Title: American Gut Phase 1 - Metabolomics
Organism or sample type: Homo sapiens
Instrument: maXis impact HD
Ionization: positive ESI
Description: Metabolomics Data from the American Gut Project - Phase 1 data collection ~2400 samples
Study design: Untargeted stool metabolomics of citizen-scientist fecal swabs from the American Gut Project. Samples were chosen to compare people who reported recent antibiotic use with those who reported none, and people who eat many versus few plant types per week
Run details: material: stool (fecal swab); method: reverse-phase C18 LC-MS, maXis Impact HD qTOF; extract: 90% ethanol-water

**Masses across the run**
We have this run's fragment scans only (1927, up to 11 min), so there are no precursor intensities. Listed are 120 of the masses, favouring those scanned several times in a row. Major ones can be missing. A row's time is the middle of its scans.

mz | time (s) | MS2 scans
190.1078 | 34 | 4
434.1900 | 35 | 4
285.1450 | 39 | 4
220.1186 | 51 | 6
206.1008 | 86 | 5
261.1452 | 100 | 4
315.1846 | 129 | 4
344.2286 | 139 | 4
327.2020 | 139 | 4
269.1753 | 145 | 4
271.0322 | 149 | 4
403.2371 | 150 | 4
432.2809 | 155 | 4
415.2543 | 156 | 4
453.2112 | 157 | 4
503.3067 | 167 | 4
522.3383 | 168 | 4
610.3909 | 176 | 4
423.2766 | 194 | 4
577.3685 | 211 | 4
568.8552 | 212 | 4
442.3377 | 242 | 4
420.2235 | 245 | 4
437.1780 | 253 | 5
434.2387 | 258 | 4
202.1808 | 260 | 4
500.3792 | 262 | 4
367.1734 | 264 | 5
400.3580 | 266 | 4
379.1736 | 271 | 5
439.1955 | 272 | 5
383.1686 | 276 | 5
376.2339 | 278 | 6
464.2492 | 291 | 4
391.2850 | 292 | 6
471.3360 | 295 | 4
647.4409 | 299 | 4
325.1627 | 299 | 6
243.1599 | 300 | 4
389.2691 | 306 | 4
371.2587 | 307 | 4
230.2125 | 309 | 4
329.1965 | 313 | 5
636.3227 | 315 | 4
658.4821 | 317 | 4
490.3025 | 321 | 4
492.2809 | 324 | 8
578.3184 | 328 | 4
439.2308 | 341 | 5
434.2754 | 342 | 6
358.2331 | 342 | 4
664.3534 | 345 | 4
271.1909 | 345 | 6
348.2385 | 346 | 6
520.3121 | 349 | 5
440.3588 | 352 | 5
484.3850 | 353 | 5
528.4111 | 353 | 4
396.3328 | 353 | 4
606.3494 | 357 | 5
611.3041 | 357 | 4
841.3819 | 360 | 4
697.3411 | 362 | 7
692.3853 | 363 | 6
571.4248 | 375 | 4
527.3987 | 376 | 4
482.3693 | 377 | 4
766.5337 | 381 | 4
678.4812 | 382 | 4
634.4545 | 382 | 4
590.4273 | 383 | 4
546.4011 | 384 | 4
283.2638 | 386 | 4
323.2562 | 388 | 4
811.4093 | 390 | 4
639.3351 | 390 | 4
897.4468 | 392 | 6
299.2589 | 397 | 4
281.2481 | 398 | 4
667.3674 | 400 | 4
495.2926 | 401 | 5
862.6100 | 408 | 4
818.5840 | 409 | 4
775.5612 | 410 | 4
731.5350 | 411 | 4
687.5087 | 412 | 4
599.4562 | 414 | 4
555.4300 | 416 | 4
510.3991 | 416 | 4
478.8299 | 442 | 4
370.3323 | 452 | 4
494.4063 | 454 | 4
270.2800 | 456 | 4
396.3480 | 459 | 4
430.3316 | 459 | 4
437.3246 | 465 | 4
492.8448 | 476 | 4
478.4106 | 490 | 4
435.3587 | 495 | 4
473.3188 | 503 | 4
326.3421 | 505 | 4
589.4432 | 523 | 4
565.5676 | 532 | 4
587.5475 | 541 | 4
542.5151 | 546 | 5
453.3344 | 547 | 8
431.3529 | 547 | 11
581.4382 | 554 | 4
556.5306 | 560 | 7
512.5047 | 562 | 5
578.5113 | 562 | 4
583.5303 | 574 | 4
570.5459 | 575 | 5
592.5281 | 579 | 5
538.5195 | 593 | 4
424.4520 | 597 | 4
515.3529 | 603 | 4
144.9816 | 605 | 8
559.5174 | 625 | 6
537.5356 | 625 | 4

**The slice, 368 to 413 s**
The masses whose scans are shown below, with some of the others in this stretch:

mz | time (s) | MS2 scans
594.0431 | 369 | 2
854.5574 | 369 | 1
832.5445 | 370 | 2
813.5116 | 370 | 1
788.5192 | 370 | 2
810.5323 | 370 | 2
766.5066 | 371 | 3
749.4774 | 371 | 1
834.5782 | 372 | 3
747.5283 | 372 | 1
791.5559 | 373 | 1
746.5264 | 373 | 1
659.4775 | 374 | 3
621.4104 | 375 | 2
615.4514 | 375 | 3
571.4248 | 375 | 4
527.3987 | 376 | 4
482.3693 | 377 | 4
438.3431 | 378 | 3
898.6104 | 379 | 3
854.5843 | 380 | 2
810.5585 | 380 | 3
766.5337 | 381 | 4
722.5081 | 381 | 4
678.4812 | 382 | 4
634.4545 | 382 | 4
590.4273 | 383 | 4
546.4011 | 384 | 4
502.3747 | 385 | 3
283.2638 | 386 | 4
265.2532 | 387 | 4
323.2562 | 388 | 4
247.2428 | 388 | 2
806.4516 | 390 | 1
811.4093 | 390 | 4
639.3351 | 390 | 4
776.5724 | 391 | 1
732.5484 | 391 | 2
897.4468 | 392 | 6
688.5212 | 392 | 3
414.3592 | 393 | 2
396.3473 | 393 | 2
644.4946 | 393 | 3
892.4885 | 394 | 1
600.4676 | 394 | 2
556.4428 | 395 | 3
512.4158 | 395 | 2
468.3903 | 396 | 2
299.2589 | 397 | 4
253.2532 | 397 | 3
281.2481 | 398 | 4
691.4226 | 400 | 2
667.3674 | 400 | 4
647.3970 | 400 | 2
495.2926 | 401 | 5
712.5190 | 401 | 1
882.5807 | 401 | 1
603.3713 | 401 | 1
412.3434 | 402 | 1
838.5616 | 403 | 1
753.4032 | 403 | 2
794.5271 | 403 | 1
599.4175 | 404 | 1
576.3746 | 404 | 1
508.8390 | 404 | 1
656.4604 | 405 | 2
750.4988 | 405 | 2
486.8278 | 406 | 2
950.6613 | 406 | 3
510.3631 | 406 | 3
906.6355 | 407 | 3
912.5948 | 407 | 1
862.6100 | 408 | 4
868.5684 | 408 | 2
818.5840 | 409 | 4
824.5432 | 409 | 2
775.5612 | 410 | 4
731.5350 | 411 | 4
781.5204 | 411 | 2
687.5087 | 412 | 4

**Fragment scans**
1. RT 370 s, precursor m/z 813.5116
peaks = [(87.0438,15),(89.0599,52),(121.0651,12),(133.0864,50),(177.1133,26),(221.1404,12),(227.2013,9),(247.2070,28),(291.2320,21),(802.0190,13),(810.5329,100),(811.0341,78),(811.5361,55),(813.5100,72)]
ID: By mass alone: 121.0651 C8H9O+, 89.0599 C4H9O2+, 87.0438 C4H7O2+. Possible markers: 89.0599 (polyethylene glycol unit).

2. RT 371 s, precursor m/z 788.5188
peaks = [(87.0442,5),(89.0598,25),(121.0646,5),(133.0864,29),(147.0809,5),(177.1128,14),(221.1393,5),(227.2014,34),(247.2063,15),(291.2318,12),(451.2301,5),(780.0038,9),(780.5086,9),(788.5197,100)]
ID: By mass alone: 89.0598 C4H9O2+, 87.0442 C4H7O2+. Possible markers: 89.0598 (polyethylene glycol unit).

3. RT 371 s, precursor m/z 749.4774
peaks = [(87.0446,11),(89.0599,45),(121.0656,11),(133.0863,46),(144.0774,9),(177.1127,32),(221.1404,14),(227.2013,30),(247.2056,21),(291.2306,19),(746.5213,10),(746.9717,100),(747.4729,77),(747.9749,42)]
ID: By mass alone: 121.0656 C8H9O+, 89.0599 C4H9O2+, 87.0446 C4H7O2+. Possible markers: 89.0599 (polyethylene glycol unit).

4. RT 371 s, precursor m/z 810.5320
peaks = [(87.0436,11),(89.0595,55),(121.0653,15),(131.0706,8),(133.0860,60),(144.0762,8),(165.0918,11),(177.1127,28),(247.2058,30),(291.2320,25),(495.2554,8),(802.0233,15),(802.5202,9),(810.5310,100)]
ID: By mass alone: 144.0762 C5H10N3O2+, 131.0706 C6H11O3+, 121.0653 C8H9O+, 89.0595 C4H9O2+, 87.0436 C4H7O2+. Possible markers: 89.0595 (polyethylene glycol unit).

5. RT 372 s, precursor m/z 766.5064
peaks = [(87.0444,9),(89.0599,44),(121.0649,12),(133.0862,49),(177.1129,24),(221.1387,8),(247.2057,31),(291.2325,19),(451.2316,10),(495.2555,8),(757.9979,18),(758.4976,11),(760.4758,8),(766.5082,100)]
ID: By mass alone: 121.0649 C8H9O+, 89.0599 C4H9O2+, 87.0444 C4H7O2+. Possible markers: 89.0599 (polyethylene glycol unit).

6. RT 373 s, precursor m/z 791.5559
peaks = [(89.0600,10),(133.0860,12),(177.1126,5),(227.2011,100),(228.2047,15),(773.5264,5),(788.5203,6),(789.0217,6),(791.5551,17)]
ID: Tentatively CCCCCCCCCCCC(=O)OCCOCCOCCOCCOCCOCCOCCOCCOCCOCCOCCOCCOCCO or a related isomer (C38H76O15, [M+NH4]+). The selected precursor is its M+1 isotope peak.

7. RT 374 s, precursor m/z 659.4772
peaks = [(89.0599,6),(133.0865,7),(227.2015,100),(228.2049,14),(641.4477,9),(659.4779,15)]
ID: By mass alone: 89.0599 C4H9O2+.

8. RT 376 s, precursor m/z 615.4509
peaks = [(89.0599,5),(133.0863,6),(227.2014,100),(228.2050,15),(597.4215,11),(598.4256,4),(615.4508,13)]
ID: By mass alone: 89.0599 C4H9O2+.

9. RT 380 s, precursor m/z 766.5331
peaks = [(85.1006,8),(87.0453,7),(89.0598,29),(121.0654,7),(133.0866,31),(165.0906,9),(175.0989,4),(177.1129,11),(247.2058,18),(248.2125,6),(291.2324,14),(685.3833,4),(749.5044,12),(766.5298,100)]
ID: Tentatively CCCCCCCCCc1ccc(OCCOCCOCCOCCOCCOCCOCCOCCOCCOCCOCCOCCO)cc1 or a related isomer (C39H72O13, [M+NH4]+).
Chance of each structure for C39H72O13 [M+NH4]+: CCCCCCCCCc1ccc(OCCOCCOCCOCCOCCOCCOCCOCCOCCOCCOCCOCCO)cc1 0.33; CCCCCCC(C)(C)c1ccc(OCCOCCOCCOCCOCCOCCOCCOCCOCCOCCOCCOCCO)cc1 0.04; something else 0.63
Fragment ions: m/z 85.1006 C6H13+; m/z 89.0598 C4H9O2+; m/z 121.0654 C8H9O+; m/z 165.0906 C10H13O2+; m/z 175.0989 C11H13NO+•; m/z 247.2058 C17H27O+; m/z 248.2125 C17H28O+•; m/z 291.2324 C19H31O2+; m/z 749.5044 C39H73O13+ (NH3 lost); m/z 766.5298 C39H76NO13+ precursor

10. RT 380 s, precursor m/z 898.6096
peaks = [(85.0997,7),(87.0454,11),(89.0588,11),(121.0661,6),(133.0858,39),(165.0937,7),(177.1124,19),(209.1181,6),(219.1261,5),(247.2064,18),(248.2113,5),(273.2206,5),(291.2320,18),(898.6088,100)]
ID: Tentatively CCCCCCCCCc1ccc(OCCOCCOCCOCCOCCOCCOCCOCCOCCOCCOCCOCCOCCOCCOCCO)cc1 or a related isomer (C45H84O16, [M+NH4]+).
Chance of each structure for C45H84O16 [M+NH4]+: CCCCCCCCCc1ccc(OCCOCCOCCOCCOCCOCCOCCOCCOCCOCCOCCOCCOCCOCCOCCO)cc1 0.19; CCCCCCC(C)(C)c1ccc(OCCOCCOCCOCCOCCOCCOCCOCCOCCOCCOCCOCCOCCOCCOCCO)cc1 0.11; something else 0.70
Fragment ions: m/z 89.0588 C4H9O2+; m/z 219.1261 C13H17NO2+•; m/z 247.2064 C17H27O+; m/z 273.2206 C19H29O+; m/z 291.2320 C19H31O2+; m/z 898.6088 C45H88NO16+ precursor

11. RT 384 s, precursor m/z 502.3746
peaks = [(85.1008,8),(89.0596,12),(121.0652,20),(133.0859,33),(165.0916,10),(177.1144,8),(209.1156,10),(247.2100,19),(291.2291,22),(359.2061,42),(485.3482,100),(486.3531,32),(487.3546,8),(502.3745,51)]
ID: Likely formula C27H48O7 ([M+NH4]+, ion C27H52NO7+).
Chance of each structure for C27H48O7 [M+NH4]+: CCCCCCC(C)(C)c1ccc(OCCOCCOCCOCCOCCOCCO)cc1 0.13; CCCCCCCCCc1ccc(OCCOCCOCCOCCOCCOCCO)cc1 0.12; something else 0.75
Fragment ions: m/z 85.1008 C6H13+; m/z 121.0652 C8H9O+; m/z 165.0916 C10H13O2+; m/z 209.1156 C12H17O3+; m/z 359.2061 C18H31O7+; m/z 485.3482 C27H49O7+ (NH3 lost); m/z 502.3745 C27H52NO7+ precursor

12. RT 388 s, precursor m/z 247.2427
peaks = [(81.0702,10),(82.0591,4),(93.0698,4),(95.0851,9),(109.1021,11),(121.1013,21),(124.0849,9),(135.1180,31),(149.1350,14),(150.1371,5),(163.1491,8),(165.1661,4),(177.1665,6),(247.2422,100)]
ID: Best ion formula, uncertain: C18H31+. This scan alone may not settle the call.

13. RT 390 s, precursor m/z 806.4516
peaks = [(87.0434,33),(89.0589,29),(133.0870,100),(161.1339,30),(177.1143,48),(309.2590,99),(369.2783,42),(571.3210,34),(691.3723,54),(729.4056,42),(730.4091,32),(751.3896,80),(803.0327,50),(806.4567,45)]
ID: Best ion formula, uncertain: C39H68NO16+. This ion alone may not settle the call.

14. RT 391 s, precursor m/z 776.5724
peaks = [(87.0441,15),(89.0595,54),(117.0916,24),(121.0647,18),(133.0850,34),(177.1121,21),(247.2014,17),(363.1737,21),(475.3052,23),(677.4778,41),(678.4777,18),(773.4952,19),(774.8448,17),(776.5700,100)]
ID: Best ion formula, uncertain: C38H82NO14+. This scan alone may not settle the call.
Fragment ions: m/z 87.0441 C4H7O2+; m/z 89.0595 C4H9O2+; m/z 117.0916 C6H13O2+; m/z 121.0647 C8H9O+; m/z 677.4778 C36H69O11+; m/z 678.4777 C35H68NO11+; m/z 776.5700 C38H82NO14+ precursor

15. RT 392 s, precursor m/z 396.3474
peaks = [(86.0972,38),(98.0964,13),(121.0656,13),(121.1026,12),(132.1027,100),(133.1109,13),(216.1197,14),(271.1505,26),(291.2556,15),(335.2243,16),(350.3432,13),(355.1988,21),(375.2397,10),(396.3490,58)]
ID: Ion formula C24H46NO3+; adduct and structure open.

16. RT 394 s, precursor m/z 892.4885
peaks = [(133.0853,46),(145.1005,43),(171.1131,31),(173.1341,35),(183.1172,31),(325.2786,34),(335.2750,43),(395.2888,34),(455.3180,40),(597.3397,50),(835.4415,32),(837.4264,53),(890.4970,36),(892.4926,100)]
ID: Best ion formula, uncertain: C43H74NO18+. This ion alone may not settle the call.
Fragment ions: m/z 145.1005 C11H13+; m/z 183.1172 C14H15+; m/z 892.4926 C43H74NO18+ precursor

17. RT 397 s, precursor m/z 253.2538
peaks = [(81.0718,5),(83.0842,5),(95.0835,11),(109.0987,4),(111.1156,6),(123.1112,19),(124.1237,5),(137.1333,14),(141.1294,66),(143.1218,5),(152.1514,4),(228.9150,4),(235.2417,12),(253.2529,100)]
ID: Ion formula C17H33O+; adduct and structure open. This scan alone may not settle the call.

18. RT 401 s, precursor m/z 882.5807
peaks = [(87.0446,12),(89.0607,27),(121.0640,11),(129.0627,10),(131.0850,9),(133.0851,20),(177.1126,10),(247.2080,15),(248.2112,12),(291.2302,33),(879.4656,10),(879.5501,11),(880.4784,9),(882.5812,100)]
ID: By mass alone: 131.0850 C10H11+, 87.0446 C4H7O2+.

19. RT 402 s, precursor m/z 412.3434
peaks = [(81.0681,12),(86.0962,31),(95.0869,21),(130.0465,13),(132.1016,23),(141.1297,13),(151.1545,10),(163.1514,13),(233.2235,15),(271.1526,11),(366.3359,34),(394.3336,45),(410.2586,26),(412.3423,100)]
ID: Ion formula C24H46NO4+; adduct and structure open.

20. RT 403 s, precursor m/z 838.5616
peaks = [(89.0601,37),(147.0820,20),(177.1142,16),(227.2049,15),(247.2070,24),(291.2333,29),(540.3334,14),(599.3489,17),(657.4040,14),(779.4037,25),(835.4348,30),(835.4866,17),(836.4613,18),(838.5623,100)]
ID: By mass alone: 89.0601 C4H9O2+. Possible markers: 89.0601 (polyethylene glycol unit).

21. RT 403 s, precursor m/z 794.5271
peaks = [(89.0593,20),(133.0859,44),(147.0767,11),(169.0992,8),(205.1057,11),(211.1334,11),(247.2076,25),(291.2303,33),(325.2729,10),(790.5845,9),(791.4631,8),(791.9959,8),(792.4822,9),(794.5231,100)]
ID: Best ion formula, uncertain: C40H76NO14+.

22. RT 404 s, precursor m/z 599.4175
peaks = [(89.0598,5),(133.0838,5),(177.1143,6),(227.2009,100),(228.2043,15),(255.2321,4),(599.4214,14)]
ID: Best ion formula, uncertain: C33H59O9+. This scan alone may not settle the call.
Chance of each structure for C33H60O10 [M+H-H2O]+: Nonoxynol-9, CCCCCCCCCc1ccc(OCCOCCOCCOCCOCCOCCOCCOCCOCCO)cc1 0.21; something else 0.79
Fragment ions: m/z 227.2009 C14H27O2+; m/z 255.2321 C16H31O2+

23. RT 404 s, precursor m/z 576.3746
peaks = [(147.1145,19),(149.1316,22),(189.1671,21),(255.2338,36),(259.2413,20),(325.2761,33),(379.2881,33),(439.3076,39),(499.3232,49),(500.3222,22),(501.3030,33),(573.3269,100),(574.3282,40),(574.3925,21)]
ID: By mass alone: 149.1316 C11H17+.

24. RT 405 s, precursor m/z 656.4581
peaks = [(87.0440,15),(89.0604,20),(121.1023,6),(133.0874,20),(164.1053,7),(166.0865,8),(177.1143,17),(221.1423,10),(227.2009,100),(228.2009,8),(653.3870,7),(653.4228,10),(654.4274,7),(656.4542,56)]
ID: Best ion formula, uncertain: C32H66NO12+.
Fragment ions: m/z 87.0440 C4H7O2+; m/z 89.0604 C4H9O2+; m/z 166.0865 C9H12NO2+; m/z 227.2009 C14H27O2+; m/z 656.4542 C32H66NO12+ precursor

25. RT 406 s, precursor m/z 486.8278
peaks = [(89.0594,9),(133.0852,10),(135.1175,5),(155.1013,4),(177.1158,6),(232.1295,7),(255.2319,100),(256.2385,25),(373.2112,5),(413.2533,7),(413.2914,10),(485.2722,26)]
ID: By mass alone: 135.1175 C10H15+, 89.0594 C4H9O2+.

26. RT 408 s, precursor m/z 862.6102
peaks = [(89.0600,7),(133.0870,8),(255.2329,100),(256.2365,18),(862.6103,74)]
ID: Likely CCCCCCCCCCCCCC(=O)OCCOCCOCCOCCOCCOCCOCCOCCOCCOCCOCCOCCOCCOCCO or a close isomer (C42H84O16, [M+NH4]+). Class: Fatty Acyls.
Fragment ions: m/z 89.0600 C4H9O2+; m/z 255.2329 C16H31O2+; m/z 862.6103 C42H88NO16+ precursor

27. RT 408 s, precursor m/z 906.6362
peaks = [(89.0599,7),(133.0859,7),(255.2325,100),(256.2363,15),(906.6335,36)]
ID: Likely CCCCCCCCCCCCCC(=O)OCCOCCOCCOCCOCCOCCOCCOCCOCCOCCOCCOCCOCCOCCOCCO or a close isomer (C44H88O17, [M+NH4]+). Class: Fatty Acyls.
Fragment ions: m/z 89.0599 C4H9O2+; m/z 255.2325 C16H31O2+; m/z 906.6335 C44H92NO17+ precursor

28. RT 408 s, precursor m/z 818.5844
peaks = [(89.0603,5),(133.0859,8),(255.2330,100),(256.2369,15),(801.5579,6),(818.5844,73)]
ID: Best ion formula, uncertain: C40H84NO15+. This scan alone may not settle the call.

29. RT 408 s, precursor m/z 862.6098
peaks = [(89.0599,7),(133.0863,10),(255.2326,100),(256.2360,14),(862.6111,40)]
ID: Likely CCCCCCCCCCCCCC(=O)OCCOCCOCCOCCOCCOCCOCCOCCOCCOCCOCCOCCOCCOCCO or a close isomer (C42H84O16, [M+NH4]+). Class: Fatty Acyls.
Fragment ions: m/z 89.0599 C4H9O2+; m/z 255.2326 C16H31O2+; m/z 862.6111 C42H88NO16+ precursor

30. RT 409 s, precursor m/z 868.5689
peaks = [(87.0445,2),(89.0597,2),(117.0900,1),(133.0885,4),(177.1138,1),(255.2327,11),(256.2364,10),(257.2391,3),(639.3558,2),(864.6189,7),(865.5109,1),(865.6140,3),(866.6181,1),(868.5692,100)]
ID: By mass alone: 89.0597 C4H9O2+, 87.0445 C4H7O2+. Possible markers: 89.0597 (polyethylene glycol unit).

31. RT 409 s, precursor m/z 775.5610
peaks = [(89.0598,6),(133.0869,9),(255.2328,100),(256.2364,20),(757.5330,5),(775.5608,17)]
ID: Best ion formula, uncertain: C39H81O14+. The selected precursor is its M+2 isotope peak.

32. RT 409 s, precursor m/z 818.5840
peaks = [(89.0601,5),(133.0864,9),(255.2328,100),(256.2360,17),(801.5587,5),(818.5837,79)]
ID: Likely CCCCCCCCCCCCCC(=O)OCCOCCOCCOCCOCCOCCOCCOCCOCCOCCOCCOCCOCCO or a close isomer (C40H80O15, [M+NH4]+).
Fragment ions: m/z 89.0601 C4H9O2+; m/z 255.2328 C16H31O2+; m/z 801.5587 C40H81O15+ (NH3 lost); m/z 818.5837 C40H84NO15+ precursor

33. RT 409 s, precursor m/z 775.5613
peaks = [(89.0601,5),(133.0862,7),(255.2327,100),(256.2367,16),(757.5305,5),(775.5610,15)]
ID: Best ion formula, uncertain: C39H81O14+. The selected precursor is its M+2 isotope peak.

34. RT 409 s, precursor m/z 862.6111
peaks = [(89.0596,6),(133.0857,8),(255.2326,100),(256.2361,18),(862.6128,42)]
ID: Likely CCCCCCCCCCCCCC(=O)OCCOCCOCCOCCOCCOCCOCCOCCOCCOCCOCCOCCOCCOCCO or a close isomer (C42H84O16, [M+NH4]+). Class: Fatty Acyls.
Fragment ions: m/z 89.0596 C4H9O2+; m/z 255.2326 C16H31O2+; m/z 862.6128 C42H88NO16+ precursor

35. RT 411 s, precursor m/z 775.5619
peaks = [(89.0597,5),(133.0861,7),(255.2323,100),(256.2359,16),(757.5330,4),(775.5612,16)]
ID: Best ion formula, uncertain: C39H81O14+. The selected precursor is its M+2 isotope peak.

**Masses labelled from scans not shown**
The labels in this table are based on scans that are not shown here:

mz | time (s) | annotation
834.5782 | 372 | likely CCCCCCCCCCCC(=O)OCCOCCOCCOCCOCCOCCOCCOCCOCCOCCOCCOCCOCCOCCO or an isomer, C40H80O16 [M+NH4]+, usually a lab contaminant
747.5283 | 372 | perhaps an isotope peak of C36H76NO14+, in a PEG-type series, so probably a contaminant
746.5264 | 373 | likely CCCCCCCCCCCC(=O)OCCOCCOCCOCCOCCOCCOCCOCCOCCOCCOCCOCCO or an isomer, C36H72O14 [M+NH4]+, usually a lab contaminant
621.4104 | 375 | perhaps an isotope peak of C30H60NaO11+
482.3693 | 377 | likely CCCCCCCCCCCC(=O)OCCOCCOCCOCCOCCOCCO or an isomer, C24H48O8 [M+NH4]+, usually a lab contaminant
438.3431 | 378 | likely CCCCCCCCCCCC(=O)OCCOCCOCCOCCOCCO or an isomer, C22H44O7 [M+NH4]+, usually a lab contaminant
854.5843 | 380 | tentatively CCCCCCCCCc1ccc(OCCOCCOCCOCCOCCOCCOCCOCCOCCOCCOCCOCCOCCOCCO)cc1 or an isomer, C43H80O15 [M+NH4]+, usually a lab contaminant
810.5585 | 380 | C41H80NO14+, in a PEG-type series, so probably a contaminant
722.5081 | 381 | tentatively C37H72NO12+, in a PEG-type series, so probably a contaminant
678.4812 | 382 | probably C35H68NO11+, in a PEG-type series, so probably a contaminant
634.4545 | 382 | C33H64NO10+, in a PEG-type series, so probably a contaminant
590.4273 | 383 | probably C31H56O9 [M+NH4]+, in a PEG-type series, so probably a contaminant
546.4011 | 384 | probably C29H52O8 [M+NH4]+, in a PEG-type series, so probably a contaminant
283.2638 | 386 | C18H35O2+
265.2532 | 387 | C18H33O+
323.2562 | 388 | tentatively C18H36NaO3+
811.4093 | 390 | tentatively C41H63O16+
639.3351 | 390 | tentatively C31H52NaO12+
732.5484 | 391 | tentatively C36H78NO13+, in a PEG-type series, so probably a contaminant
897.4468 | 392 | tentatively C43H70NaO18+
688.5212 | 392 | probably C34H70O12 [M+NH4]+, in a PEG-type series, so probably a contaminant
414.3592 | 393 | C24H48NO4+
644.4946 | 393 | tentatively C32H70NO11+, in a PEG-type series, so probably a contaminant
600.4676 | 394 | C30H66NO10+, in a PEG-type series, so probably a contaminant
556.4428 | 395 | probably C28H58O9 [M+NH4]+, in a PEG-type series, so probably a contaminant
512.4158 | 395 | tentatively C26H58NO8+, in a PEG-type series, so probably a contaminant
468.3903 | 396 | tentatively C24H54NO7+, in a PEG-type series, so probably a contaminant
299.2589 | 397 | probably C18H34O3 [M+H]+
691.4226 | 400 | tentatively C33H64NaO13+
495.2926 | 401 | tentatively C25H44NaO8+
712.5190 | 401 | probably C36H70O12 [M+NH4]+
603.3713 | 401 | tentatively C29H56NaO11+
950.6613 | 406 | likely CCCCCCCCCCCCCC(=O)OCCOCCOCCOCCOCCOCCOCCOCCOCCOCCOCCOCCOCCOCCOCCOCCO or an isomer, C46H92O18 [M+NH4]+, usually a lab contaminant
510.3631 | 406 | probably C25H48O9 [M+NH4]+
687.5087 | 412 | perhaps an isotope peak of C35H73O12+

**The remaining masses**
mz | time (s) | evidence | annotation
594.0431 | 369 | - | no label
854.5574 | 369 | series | likely a PEG-type polymer or detergent, in a series with steps of C2H4O
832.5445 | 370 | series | likely a PEG-type polymer or detergent, in a series with steps of C2H4O
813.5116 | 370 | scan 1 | no label
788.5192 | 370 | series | likely a PEG-type polymer or detergent, in a series with steps of C2H4O
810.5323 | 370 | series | likely a PEG-type polymer or detergent, in a series with steps of C2H4O
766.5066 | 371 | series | likely a PEG-type polymer or detergent, in a series with steps of C2H4O
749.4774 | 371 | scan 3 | no label
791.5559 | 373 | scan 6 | perhaps an isotope peak of C38H80NO15+, in a PEG-type series, so probably a contaminant
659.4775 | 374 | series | likely a PEG-type polymer or detergent, in a series with steps of C2H4O
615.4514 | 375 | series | likely a PEG-type polymer or detergent, in a series with steps of C2H4O
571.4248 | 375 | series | likely a PEG-type polymer or detergent, in a series with steps of C2H4O
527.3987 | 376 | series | likely a PEG-type polymer or detergent, in a series with steps of C2H4O
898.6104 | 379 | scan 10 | tentatively CCCCCCCCCc1ccc(OCCOCCOCCOCCOCCOCCOCCOCCOCCOCCOCCOCCOCCOCCOCCO)cc1 or an isomer, C45H84O16 [M+NH4]+, usually a lab contaminant
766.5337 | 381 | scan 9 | tentatively CCCCCCCCCc1ccc(OCCOCCOCCOCCOCCOCCOCCOCCOCCOCCOCCOCCO)cc1 or an isomer, C39H72O13 [M+NH4]+, usually a lab contaminant
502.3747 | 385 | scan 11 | probably C27H48O7 [M+NH4]+, in a PEG-type series, so probably a contaminant
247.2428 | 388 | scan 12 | tentatively C18H31+
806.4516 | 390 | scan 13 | tentatively C39H68NO16+
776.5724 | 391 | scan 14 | tentatively C38H82NO14+, in a PEG-type series, so probably a contaminant
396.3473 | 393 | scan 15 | probably C24H46NO3+
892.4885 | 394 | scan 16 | tentatively C43H74NO18+
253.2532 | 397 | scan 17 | probably C17H33O+
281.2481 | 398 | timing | probably [M+H-H2O]+ of the molecule that gives 299.2589 (C18H34O3)
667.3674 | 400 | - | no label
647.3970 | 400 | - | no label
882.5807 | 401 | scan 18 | no label
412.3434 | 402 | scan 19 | probably C24H46NO4+
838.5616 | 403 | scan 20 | no label
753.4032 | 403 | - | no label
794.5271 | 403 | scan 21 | tentatively C40H76NO14+
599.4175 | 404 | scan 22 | tentatively C33H59O9+
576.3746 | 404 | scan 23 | no label
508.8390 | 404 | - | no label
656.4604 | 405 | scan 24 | tentatively C32H66NO12+
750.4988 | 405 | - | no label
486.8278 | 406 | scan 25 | no label
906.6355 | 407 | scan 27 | likely CCCCCCCCCCCCCC(=O)OCCOCCOCCOCCOCCOCCOCCOCCOCCOCCOCCOCCOCCOCCOCCO or an isomer, C44H88O17 [M+NH4]+, usually a lab contaminant
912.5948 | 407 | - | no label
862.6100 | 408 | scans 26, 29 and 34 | likely CCCCCCCCCCCCCC(=O)OCCOCCOCCOCCOCCOCCOCCOCCOCCOCCOCCOCCOCCOCCO or an isomer, C42H84O16 [M+NH4]+, usually a lab contaminant
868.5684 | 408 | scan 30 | no label
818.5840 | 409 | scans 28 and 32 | likely CCCCCCCCCCCCCC(=O)OCCOCCOCCOCCOCCOCCOCCOCCOCCOCCOCCOCCOCCO or an isomer, C40H80O15 [M+NH4]+, usually a lab contaminant
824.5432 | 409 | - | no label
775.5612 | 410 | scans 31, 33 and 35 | perhaps an isotope peak of C39H81O14+
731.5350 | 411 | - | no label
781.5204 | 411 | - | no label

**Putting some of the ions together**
- At 397 s, 2 masses probably come from one molecule, C18H34O3: 299.2589 [M+H]+ and 281.2481 [M+H-H2O]+.